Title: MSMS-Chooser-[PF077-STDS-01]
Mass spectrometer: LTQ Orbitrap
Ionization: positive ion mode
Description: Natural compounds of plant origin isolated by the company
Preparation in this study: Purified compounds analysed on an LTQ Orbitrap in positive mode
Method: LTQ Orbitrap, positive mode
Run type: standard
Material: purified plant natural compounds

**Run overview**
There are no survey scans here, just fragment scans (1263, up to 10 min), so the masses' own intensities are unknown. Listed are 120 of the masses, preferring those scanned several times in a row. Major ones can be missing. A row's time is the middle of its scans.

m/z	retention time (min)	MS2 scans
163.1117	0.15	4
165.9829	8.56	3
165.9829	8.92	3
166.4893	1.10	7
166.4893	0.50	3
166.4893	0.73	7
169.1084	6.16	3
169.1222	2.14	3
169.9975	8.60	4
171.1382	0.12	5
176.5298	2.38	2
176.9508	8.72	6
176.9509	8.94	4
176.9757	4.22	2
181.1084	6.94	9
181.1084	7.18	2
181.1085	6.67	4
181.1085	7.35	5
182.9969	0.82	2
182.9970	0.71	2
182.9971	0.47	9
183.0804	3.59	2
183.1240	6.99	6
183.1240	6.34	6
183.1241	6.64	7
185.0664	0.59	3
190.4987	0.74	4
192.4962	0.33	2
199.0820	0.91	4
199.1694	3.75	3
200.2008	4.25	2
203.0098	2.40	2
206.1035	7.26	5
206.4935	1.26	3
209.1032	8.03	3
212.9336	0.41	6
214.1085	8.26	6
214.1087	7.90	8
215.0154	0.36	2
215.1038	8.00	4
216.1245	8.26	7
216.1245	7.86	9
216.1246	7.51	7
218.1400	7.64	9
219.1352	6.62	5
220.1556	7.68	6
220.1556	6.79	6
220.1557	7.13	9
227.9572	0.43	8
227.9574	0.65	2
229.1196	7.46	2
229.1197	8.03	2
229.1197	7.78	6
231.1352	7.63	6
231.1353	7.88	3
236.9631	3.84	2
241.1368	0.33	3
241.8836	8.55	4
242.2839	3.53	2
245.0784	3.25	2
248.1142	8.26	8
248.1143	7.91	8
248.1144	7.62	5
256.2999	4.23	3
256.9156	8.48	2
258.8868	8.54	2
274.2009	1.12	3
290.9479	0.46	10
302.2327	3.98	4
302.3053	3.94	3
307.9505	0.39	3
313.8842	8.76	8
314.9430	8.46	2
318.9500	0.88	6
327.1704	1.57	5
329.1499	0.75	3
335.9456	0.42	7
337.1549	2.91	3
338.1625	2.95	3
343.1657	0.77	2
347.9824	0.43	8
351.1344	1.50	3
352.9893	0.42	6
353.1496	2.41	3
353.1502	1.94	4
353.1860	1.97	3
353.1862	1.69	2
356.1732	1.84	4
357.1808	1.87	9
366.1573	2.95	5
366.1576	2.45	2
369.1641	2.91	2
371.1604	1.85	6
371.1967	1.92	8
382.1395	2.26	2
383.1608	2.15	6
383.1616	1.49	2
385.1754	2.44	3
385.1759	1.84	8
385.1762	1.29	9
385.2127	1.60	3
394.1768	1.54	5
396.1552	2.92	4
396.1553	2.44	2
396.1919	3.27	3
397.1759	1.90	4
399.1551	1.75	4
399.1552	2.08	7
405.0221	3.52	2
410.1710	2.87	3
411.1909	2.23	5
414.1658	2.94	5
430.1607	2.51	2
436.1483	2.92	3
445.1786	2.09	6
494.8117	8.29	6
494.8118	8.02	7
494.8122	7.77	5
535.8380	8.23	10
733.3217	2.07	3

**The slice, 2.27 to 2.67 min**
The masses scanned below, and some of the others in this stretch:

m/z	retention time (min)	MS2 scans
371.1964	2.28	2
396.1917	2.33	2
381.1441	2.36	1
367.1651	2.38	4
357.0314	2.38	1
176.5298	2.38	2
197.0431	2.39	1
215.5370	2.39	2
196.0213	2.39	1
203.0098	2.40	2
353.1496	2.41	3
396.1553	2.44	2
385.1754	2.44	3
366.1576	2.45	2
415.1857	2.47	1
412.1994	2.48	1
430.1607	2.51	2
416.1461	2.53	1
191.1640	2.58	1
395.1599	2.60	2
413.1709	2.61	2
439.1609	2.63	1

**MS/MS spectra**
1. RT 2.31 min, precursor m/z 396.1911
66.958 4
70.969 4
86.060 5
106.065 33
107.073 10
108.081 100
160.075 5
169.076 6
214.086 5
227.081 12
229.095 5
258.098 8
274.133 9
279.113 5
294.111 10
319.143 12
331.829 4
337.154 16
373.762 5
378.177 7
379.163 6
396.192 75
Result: C22H26N3O4+; most likely C22H25N3O4 as [M+H]+. No structure assigned. Confidence 0.73.
Peaks:
  86.060 C4H8NO+
  106.065 C7H8N+
  108.081 C7H10N+
  160.075 C10H10NO+
  169.076 C11H9N2+
  214.086 C13H12NO2+ (loss of C9H14N2O2)
  227.081 C13H11N2O2+ (loss of C9H15NO2)
  229.095 C13H13N2O2+ (loss of C9H13NO2)
  274.133 C18H16N3+ (loss of C4H10O4)
  279.113 C17H15N2O2+ (loss of C5H11NO2)
  294.111 C18H16NO3+ (loss of C4H10N2O)
  319.143 C20H19N2O2+ (loss of C2H7NO2)
  337.154 C20H21N2O3+ (loss of C2H5NO)
  379.163 C22H23N2O4+ (loss of NH3)
  396.192 C22H26N3O4+ (precursor)

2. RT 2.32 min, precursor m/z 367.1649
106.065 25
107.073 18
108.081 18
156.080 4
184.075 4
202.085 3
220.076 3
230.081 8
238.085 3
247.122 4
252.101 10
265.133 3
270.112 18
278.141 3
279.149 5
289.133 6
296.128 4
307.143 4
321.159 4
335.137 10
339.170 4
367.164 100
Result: Ion formula C21H23N2O4+; adduct and structure open. Confidence 1.00. Class: Corynanthean-type alkaloids.
Peaks:
  106.065 C7H8N+
  108.081 C7H10N+
  156.080 C11H10N+
  184.075 C12H10NO+ (loss of C9H13NO3)
  202.085 C12H12NO2+ (loss of C9H11NO2)
  220.076 C15H10NO+ (loss of C6H13NO3)
  230.081 C13H12NO3+ (loss of C8H11NO)
  238.085 C15H12NO2+ (loss of C6H11NO2)
  247.122 C17H15N2+ (loss of C4H8O4)
  252.101 C16H14NO2+ (loss of C5H9NO2)
  265.133 C17H17N2O+ (loss of C4H6O3)
  270.112 C16H16NO3+ (loss of C5H7NO)
  278.141 C15H20NO4+ (loss of C6H3N)
  279.149 C18H19N2O+ (loss of C3H4O3)
  289.133 C19H17N2O+ (loss of C2H6O3)
  296.128 C18H18NO3+ (loss of C3H5NO)
  307.143 C19H19N2O2+ (loss of C2H4O2)
  321.159 C20H21N2O2+ (loss of CH2O2)
  335.137 C20H19N2O3+ (loss of CH4O)
  339.170 C20H23N2O3+ (loss of CO)
  367.164 C21H23N2O4+ (precursor)

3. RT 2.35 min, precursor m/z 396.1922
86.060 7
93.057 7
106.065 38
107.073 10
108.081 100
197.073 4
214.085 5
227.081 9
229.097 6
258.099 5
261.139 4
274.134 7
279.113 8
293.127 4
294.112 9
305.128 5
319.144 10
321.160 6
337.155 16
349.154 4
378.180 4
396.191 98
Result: C22H26N3O4+; most likely C22H25N3O4 as [M+H]+. No structure assigned. Confidence 0.72.
Peaks:
  86.060 C4H8NO+
  106.065 C7H8N+
  108.081 C7H10N+
  214.085 C13H12NO2+ (loss of C9H14N2O2)
  227.081 C13H11N2O2+ (loss of C9H15NO2)
  229.097 C13H13N2O2+ (loss of C9H13NO2)
  261.139 C18H17N2+ (loss of C4H9NO4)
  274.134 C18H16N3+ (loss of C4H10O4)
  279.113 C17H15N2O2+ (loss of C5H11NO2)
  294.112 C18H16NO3+ (loss of C4H10N2O)
  305.128 C19H17N2O2+ (loss of C3H9NO2)
  319.144 C20H19N2O2+ (loss of C2H7NO2)
  321.160 C20H21N2O2+ (loss of C2H5NO2)
  337.155 C20H21N2O3+ (loss of C2H5NO)
  349.154 C21H21N2O3+ (loss of CH5NO)
  378.180 C22H24N3O3+ (loss of H2O)
  396.191 C22H26N3O4+ (precursor)

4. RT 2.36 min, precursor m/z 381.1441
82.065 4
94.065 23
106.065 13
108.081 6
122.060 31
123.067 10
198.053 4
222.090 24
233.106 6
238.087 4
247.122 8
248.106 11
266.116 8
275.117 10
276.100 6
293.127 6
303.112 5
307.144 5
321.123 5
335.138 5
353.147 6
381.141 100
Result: Best ion formula, uncertain: C21H21N2O5+. Confidence 0.68.
Peaks:
  82.065 C5H8N+
  94.065 C6H8N+
  106.065 C7H8N+
  108.081 C7H10N+
  122.060 C7H8NO+
  222.090 C15H12NO+ (loss of C6H9NO4)
  233.106 C16H13N2+ (loss of C5H8O5)
  238.087 C15H12NO2+ (loss of C6H9NO3)
  247.122 C17H15N2+ (loss of C4H6O5)
  248.106 C17H14NO+ (loss of C4H7NO4)
  266.116 C17H16NO2+ (loss of C4H5NO3)
  275.117 C18H15N2O+ (loss of C3H6O4)
  276.100 C18H14NO2+ (loss of C3H7NO3)
  293.127 C18H17N2O2+ (loss of C3H4O3)
  303.112 C19H15N2O2+ (loss of C2H6O3)
  307.144 C19H19N2O2+ (loss of C2H2O3)
  321.123 C19H17N2O3+ (loss of C2H4O2)
  335.138 C20H19N2O3+ (loss of CH2O2)
  353.147 C20H21N2O4+ (loss of CO)
  381.141 C21H21N2O5+ (precursor)

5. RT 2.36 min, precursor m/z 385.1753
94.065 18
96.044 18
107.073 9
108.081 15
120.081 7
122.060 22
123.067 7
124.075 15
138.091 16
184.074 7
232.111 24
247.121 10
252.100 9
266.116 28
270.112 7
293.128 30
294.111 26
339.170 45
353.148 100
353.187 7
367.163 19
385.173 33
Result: C21H25N2O5+; most likely C21H24N2O5 as [M+H]+. No structure assigned. Confidence 0.95.
Peaks:
  94.065 C6H8N+
  96.044 C5H6NO+
  108.081 C7H10N+
  120.081 C8H10N+
  122.060 C7H8NO+
  124.075 C7H10NO+
  138.091 C8H12NO+
  232.111 C17H14N+ (loss of C4H11NO5)
  247.121 C17H15N2+ (loss of C4H10O5)
  252.100 C16H14NO2+ (loss of C5H11NO3)
  266.116 C17H16NO2+ (loss of C4H9NO3)
  270.112 C16H16NO3+ (loss of C5H9NO2)
  293.128 C18H17N2O2+ (loss of C3H8O3)
  294.111 C18H16NO3+ (loss of C3H9NO2)
  339.170 C20H23N2O3+ (loss of CH2O2)
  353.148 C20H21N2O4+ (loss of CH4O)
  367.163 C21H23N2O4+ (loss of H2O)
  385.173 C21H25N2O5+ (precursor)

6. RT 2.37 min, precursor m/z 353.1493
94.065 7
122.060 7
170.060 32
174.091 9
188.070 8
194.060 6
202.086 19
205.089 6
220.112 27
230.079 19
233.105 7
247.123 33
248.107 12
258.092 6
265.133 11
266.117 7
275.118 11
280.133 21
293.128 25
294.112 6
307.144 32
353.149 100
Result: C20H21N2O4+; most likely C20H20N2O4 as [M+H]+. No structure assigned. Confidence 0.98.
Peaks:
  94.065 C6H8N+
  122.060 C7H8NO+
  170.060 C11H8NO+ (loss of C9H13NO3)
  174.091 C11H12NO+ (loss of C9H9NO3)
  188.070 C11H10NO2+ (loss of C9H11NO2)
  194.060 C13H8NO+ (loss of C7H13NO3)
  202.086 C12H12NO2+ (loss of C8H9NO2)
  220.112 C16H14N+ (loss of C4H7NO4)
  230.079 C13H12NO3+ (loss of C7H9NO)
  247.123 C17H15N2+ (loss of C3H6O4)
  248.107 C17H14NO+ (loss of C3H7NO3)
  258.092 C18H12NO+
  265.133 C17H17N2O+ (loss of C3H4O3)
  266.117 C17H16NO2+ (loss of C3H5NO2)
  275.118 C18H15N2O+ (loss of C2H6O3)
  280.133 C18H18NO2+ (loss of C2H3NO2)
  293.128 C18H17N2O2+ (loss of C2H4O2)
  294.112 C18H16NO3+ (loss of C2H5NO)
  307.144 C19H19N2O2+ (loss of CH2O2)
  353.149 C20H21N2O4+ (precursor)

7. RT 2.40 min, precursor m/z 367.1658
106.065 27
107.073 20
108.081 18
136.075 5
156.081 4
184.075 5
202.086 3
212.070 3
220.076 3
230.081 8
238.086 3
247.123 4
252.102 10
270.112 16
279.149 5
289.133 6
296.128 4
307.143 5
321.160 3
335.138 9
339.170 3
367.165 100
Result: Ion formula C21H23N2O4+; adduct and structure open. Confidence 1.00. Class: Corynanthean-type alkaloids.
Peaks:
  106.065 C7H8N+
  108.081 C7H10N+
  136.075 C8H10NO+
  156.081 C11H10N+
  184.075 C12H10NO+ (loss of C9H13NO3)
  202.086 C12H12NO2+ (loss of C9H11NO2)
  212.070 C13H10NO2+ (loss of C8H13NO2)
  220.076 C15H10NO+ (loss of C6H13NO3)
  230.081 C13H12NO3+ (loss of C8H11NO)
  238.086 C15H12NO2+ (loss of C6H11NO2)
  247.123 C17H15N2+ (loss of C4H8O4)
  252.102 C16H14NO2+ (loss of C5H9NO2)
  270.112 C16H16NO3+ (loss of C5H7NO)
  279.149 C18H19N2O+ (loss of C3H4O3)
  289.133 C19H17N2O+ (loss of C2H6O3)
  296.128 C18H18NO3+ (loss of C3H5NO)
  307.143 C19H19N2O2+ (loss of C2H4O2)
  321.160 C20H21N2O2+ (loss of CH2O2)
  335.138 C20H19N2O3+ (loss of CH4O)
  339.170 C20H23N2O3+ (loss of CO)
  367.165 C21H23N2O4+ (precursor)

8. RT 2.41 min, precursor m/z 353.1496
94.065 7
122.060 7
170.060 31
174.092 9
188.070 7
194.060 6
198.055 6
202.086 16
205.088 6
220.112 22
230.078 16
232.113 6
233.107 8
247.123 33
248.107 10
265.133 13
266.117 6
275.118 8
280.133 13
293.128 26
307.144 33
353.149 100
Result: Ion formula C20H21N2O4+; adduct and structure open. Confidence 0.99.
Peaks:
  94.065 C6H8N+
  122.060 C7H8NO+
  170.060 C11H8NO+ (loss of C9H13NO3)
  174.092 C11H12NO+ (loss of C9H9NO3)
  188.070 C11H10NO2+ (loss of C9H11NO2)
  194.060 C13H8NO+ (loss of C7H13NO3)
  198.055 C12H8NO2+ (loss of C8H13NO2)
  202.086 C12H12NO2+ (loss of C8H9NO2)
  220.112 C16H14N+ (loss of C4H7NO4)
  232.113 C17H14N+ (loss of C3H7NO4)
  233.107 C16H13N2+ (loss of C4H8O4)
  247.123 C17H15N2+ (loss of C3H6O4)
  248.107 C17H14NO+ (loss of C3H7NO3)
  265.133 C17H17N2O+ (loss of C3H4O3)
  266.117 C17H16NO2+ (loss of C3H5NO2)
  275.118 C18H15N2O+ (loss of C2H6O3)
  280.133 C18H18NO2+ (loss of C2H3NO2)
  293.128 C18H17N2O2+ (loss of C2H4O2)
  307.144 C19H19N2O2+ (loss of CH2O2)
  353.149 C20H21N2O4+ (precursor)

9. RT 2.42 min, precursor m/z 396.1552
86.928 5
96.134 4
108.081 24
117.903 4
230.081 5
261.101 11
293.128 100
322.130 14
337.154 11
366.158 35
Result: Ranked ion formulas (unconfirmed): C21H22N3O5+, score 0.61. If right, neutral C21H21N3O5, [M+H]+. Under C21H22N3O5+: fragments: 337.154 C20H21N2O3+, 293.128 C18H17N2O2+, 261.101 C17H13N2O+, 230.081 C13H12NO3+, 108.081 C7H10N+.

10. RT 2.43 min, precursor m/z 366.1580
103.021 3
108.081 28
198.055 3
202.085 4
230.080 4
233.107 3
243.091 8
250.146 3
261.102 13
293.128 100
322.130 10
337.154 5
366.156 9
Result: Low-mass fragments fit 108.081 C7H10N+. Ranked ion formulas (unconfirmed): C15H28NO7S+, score 0.39.

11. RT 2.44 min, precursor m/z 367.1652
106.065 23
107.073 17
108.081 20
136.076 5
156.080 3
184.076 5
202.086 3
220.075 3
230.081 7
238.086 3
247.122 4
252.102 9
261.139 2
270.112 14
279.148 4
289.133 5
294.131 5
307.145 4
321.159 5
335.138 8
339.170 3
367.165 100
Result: C21H23N2O4+; most likely C21H22N2O4 as [M+H]+. No structure assigned. Confidence 0.98.
Peaks:
  106.065 C7H8N+
  108.081 C7H10N+
  136.076 C8H10NO+
  156.080 C11H10N+
  184.076 C12H10NO+ (loss of C9H13NO3)
  202.086 C12H12NO2+ (loss of C9H11NO2)
  220.075 C15H10NO+ (loss of C6H13NO3)
  230.081 C13H12NO3+ (loss of C8H11NO)
  238.086 C15H12NO2+ (loss of C6H11NO2)
  247.122 C17H15N2+ (loss of C4H8O4)
  252.102 C16H14NO2+ (loss of C5H9NO2)
  261.139 C18H17N2+ (loss of C3H6O4)
  270.112 C16H16NO3+ (loss of C5H7NO)
  279.148 C18H19N2O+ (loss of C3H4O3)
  289.133 C19H17N2O+ (loss of C2H6O3)
  307.145 C19H19N2O2+ (loss of C2H4O2)
  321.159 C20H21N2O2+ (loss of CH2O2)
  335.138 C20H19N2O3+ (loss of CH4O)
  339.170 C20H23N2O3+ (loss of CO)
  367.165 C21H23N2O4+ (precursor)
Ranked candidates for C21H22N2O4 [M+H]+:
  picralinal, CC=C1CN2C3CC45c6ccccc6NC4(O3)C2CC1C5(C=O)C(=O)OC (0.11)
  something else (0.89)

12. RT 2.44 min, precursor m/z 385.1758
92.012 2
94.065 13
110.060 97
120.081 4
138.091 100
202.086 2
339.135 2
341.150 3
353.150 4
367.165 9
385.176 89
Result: C21H25N2O5+; most likely C21H24N2O5 as [M+H]+. No structure assigned. Confidence 0.75.
Peaks:
  94.065 C6H8N+
  110.060 C6H8NO+
  120.081 C8H10N+
  138.091 C8H12NO+
  367.165 C21H23N2O4+ (loss of H2O)
  385.176 C21H25N2O5+ (precursor)

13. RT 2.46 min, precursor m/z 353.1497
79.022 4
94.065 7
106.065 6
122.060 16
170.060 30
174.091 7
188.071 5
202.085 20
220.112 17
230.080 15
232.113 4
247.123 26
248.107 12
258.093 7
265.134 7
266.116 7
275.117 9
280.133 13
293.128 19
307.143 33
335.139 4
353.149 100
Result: C20H21N2O4+; most likely C20H20N2O4 as [M+H]+. No structure assigned. Confidence 0.97.
Peaks:
  94.065 C6H8N+
  106.065 C7H8N+
  122.060 C7H8NO+
  170.060 C11H8NO+ (loss of C9H13NO3)
  174.091 C11H12NO+ (loss of C9H9NO3)
  188.071 C11H10NO2+ (loss of C9H11NO2)
  202.085 C12H12NO2+ (loss of C8H9NO2)
  220.112 C16H14N+ (loss of C4H7NO4)
  230.080 C13H12NO3+ (loss of C7H9NO)
  232.113 C17H14N+ (loss of C3H7NO4)
  247.123 C17H15N2+ (loss of C3H6O4)
  248.107 C17H14NO+ (loss of C3H7NO3)
  258.093 C18H12NO+
  265.134 C17H17N2O+ (loss of C3H4O3)
  266.116 C17H16NO2+ (loss of C3H5NO2)
  275.117 C18H15N2O+ (loss of C2H6O3)
  280.133 C18H18NO2+ (loss of C2H3NO2)
  293.128 C18H17N2O2+ (loss of C2H4O2)
  307.143 C19H19N2O2+ (loss of CH2O2)
  335.139 C20H19N2O3+ (loss of H2O)
  353.149 C20H21N2O4+ (precursor)

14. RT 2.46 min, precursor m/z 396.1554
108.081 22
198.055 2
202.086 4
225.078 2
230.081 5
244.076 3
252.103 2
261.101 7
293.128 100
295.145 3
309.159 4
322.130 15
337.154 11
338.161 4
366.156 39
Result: Low-mass fragments fit 108.081 C7H10N+. Ranked ion formulas (unconfirmed): C21H22N3O5+, score 0.48.

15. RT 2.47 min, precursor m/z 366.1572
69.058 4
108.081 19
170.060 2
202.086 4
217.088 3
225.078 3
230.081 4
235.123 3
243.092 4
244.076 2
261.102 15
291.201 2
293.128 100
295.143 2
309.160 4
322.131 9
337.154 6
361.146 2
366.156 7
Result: Low-mass fragments fit 108.081 C7H10N+. Ranked ion formulas (unconfirmed): C15H28NO7S+, score 0.17.

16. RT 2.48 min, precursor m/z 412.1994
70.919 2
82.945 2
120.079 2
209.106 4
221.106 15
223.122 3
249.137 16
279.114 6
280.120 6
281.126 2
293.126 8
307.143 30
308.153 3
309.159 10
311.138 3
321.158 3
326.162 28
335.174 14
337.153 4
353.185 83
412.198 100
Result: Unknown.

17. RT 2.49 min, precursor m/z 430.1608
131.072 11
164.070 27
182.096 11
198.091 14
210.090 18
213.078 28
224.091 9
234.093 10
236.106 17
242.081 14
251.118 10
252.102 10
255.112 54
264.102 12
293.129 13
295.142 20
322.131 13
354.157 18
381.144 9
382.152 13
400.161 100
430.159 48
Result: Ranked ion formulas (unconfirmed): C21H24N3O7+, score 0.31; C22H28N3O2S2+, score 0.09.

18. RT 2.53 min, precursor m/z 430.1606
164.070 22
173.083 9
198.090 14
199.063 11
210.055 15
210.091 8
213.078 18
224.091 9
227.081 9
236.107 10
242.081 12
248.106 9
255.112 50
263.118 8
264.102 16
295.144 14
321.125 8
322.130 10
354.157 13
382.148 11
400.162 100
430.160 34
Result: Ranked ion formulas (unconfirmed): C21H24N3O7+, score 0.25.

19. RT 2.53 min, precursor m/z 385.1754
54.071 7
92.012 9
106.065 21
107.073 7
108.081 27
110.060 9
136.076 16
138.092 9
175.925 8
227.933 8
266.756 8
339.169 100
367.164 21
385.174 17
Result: Ion formula C21H25N2O5+; adduct and structure open. Confidence 0.97.
Peaks:
  106.065 C7H8N+
  108.081 C7H10N+
  110.060 C6H8NO+
  136.076 C8H10NO+
  138.092 C8H12NO+
  339.169 C20H23N2O3+ (loss of CH2O2)
  367.164 C21H23N2O4+ (loss of H2O)
  385.174 C21H25N2O5+ (precursor)

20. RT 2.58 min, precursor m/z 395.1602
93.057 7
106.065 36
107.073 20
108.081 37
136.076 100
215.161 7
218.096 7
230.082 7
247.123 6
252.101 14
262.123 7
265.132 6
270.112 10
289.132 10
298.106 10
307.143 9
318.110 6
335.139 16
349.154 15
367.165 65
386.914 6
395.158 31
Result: C22H23N2O5+; most likely C22H22N2O5 as [M+H]+. No structure assigned. Confidence 0.88.
Peaks:
  106.065 C7H8N+
  108.081 C7H10N+
  136.076 C8H10NO+
  218.096 C16H12N+ (loss of C6H11NO5)
  230.082 C13H12NO3+ (loss of C9H11NO2)
  247.123 C17H15N2+ (loss of C5H8O5)
  252.101 C16H14NO2+ (loss of C6H9NO3)
  262.123 C18H16NO+ (loss of C4H7NO4)
  265.132 C17H17N2O+ (loss of C5H6O4)
  270.112 C16H16NO3+ (loss of C6H7NO2)
  289.132 C19H17N2O+ (loss of C3H6O4)
  298.106 C17H16NO4+ (loss of C5H7NO)
  307.143 C19H19N2O2+ (loss of C3H4O3)
  318.110 C20H16NO3+ (loss of C2H7NO2)
  335.139 C20H19N2O3+ (loss of C2H4O2)
  349.154 C21H21N2O3+ (loss of CH2O2)
  367.165 C21H23N2O4+ (loss of CO)
  395.158 C22H23N2O5+ (precursor)

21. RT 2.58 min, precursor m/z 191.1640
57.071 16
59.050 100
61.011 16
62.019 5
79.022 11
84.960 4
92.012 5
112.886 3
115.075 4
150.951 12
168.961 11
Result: C10H23O3+; most likely C10H22O3 as [M+H]+. No structure assigned. This scan alone may not settle the call. Confidence 0.87.
Peaks:
  57.071 C4H9+ (loss of C6H14O3)
  59.050 C3H7O+ (loss of C7H16O2)
Ranked candidates for C10H22O3 [M+H]+:
  3-(3-butoxypropoxy)propan-1-ol, CCCCOCCCOCCCO (in silico) (0.06)
  1-(1-butoxypropan-2-yloxy)propan-2-ol, CCCCOCC(C)OCC(C)O (0.05)
  2-(3-butoxypropoxy)propan-2-ol, CCCCOCCCOC(C)(C)O (0.04)
  something else (0.85)

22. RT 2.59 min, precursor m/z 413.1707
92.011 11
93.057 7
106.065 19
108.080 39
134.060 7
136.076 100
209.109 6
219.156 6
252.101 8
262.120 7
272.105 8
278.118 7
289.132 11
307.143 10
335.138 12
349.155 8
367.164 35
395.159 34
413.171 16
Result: C22H25N2O6+; most likely C22H24N2O6 as [M+H]+. No structure assigned. Confidence 0.89.
Peaks:
  106.065 C7H8N+
  108.080 C7H10N+
  134.060 C8H8NO+
  136.076 C8H10NO+
  209.109 C14H13N2+
  252.101 C16H14NO2+ (loss of C6H11NO4)
  272.105 C19H14NO+
  278.118 C18H16NO2+ (loss of C4H9NO4)
  289.132 C19H17N2O+ (loss of C3H8O5)
  307.143 C19H19N2O2+ (loss of C3H6O4)
  335.138 C20H19N2O3+ (loss of C2H6O3)
  349.155 C21H21N2O3+ (loss of CH2O2 + H2O)
  367.164 C21H23N2O4+ (loss of CH2O2)
  395.159 C22H23N2O5+ (loss of H2O)
  413.171 C22H25N2O6+ (precursor)

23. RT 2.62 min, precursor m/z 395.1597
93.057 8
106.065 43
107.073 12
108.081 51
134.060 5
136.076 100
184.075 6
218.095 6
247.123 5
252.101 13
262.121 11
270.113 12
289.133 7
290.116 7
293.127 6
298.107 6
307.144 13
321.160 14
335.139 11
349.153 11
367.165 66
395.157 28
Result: Appears at about the same time as scan 22, and together they fit one molecule, C22H24N2O6, as [M+H]+ there and [M+H-H2O]+ here. The ion is then C22H23N2O5+.
Peaks:
  106.065 C7H8N+
  108.081 C7H10N+
  134.060 C8H8NO+
  136.076 C8H10NO+
  184.075 C12H10NO+
  218.095 C16H12N+ (loss of C6H11NO5)
  247.123 C17H15N2+ (loss of C5H8O5)
  252.101 C16H14NO2+ (loss of C6H9NO3)
  262.121 C18H16NO+ (loss of C4H7NO4)
  270.113 C16H16NO3+ (loss of C6H7NO2)
  289.133 C19H17N2O+ (loss of C3H6O4)
  290.116 C19H16NO2+ (loss of C3H7NO3)
  293.127 C18H17N2O2+ (loss of C4H6O3)
  298.107 C17H16NO4+ (loss of C5H7NO)
  307.144 C19H19N2O2+ (loss of C3H4O3)
  321.160 C20H21N2O2+ (loss of C2H2O3)
  335.139 C20H19N2O3+ (loss of C2H4O2)
  349.153 C21H21N2O3+ (loss of CH2O2)
  367.165 C21H23N2O4+ (loss of CO)
  395.157 C22H23N2O5+ (precursor)

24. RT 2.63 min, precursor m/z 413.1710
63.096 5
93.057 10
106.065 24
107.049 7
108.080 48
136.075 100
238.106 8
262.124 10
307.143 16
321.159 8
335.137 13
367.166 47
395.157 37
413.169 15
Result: C22H25N2O6+; most likely C22H24N2O6 as [M+H]+. No structure assigned. Confidence 0.91.
Peaks:
  106.065 C7H8N+
  107.049 C7H7O+
  108.080 C7H10N+
  136.075 C8H10NO+
  238.106 C12H16NO4+ (loss of C10H9NO2)
  262.124 C18H16NO+ (loss of C4H9NO5)
  307.143 C19H19N2O2+ (loss of C3H6O4)
  321.159 C20H21N2O2+ (loss of C2H4O4)
  367.166 C21H23N2O4+ (loss of CH2O2)
  395.157 C22H23N2O5+ (loss of H2O)
  413.169 C22H25N2O6+ (precursor)

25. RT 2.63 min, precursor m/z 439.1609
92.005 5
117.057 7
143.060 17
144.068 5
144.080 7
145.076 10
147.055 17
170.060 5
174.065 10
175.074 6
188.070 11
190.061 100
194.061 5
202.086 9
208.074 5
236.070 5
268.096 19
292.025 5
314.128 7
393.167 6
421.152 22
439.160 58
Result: Neutral losses: H2O to 421.152. Ranked ion formulas (unconfirmed): C22H23N4O6+, score 0.49.

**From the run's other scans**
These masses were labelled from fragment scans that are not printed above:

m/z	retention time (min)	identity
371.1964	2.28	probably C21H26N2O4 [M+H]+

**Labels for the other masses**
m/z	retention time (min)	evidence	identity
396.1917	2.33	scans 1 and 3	probably C22H25N3O4 [M+H]+
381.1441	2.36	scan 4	tentatively C21H21N2O5+
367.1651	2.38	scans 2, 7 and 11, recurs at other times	probably C21H22N2O4 [M+H]+ (perhaps background, or a peak's tail)
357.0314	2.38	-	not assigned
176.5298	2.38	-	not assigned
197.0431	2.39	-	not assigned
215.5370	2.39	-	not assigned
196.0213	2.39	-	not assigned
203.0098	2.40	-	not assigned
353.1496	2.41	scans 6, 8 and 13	probably C20H20N2O4 [M+H]+
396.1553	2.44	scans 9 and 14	not assigned
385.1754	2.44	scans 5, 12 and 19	probably C21H24N2O5 [M+H]+
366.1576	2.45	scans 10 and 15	not assigned
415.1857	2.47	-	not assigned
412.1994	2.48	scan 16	not assigned
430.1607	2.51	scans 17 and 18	not assigned
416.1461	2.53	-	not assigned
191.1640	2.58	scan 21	probably C10H22O3 [M+H]+
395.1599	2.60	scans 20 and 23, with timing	probably [M+H-H2O]+ of the molecule that gives 413.1709 (C22H24N2O6)
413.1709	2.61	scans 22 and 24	probably C22H24N2O6 [M+H]+
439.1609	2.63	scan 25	not assigned

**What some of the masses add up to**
- At 2.61 min, 2 masses probably come from one molecule, C22H24N2O6: 413.1709 [M+H]+ and 395.1599 [M+H-H2O]+.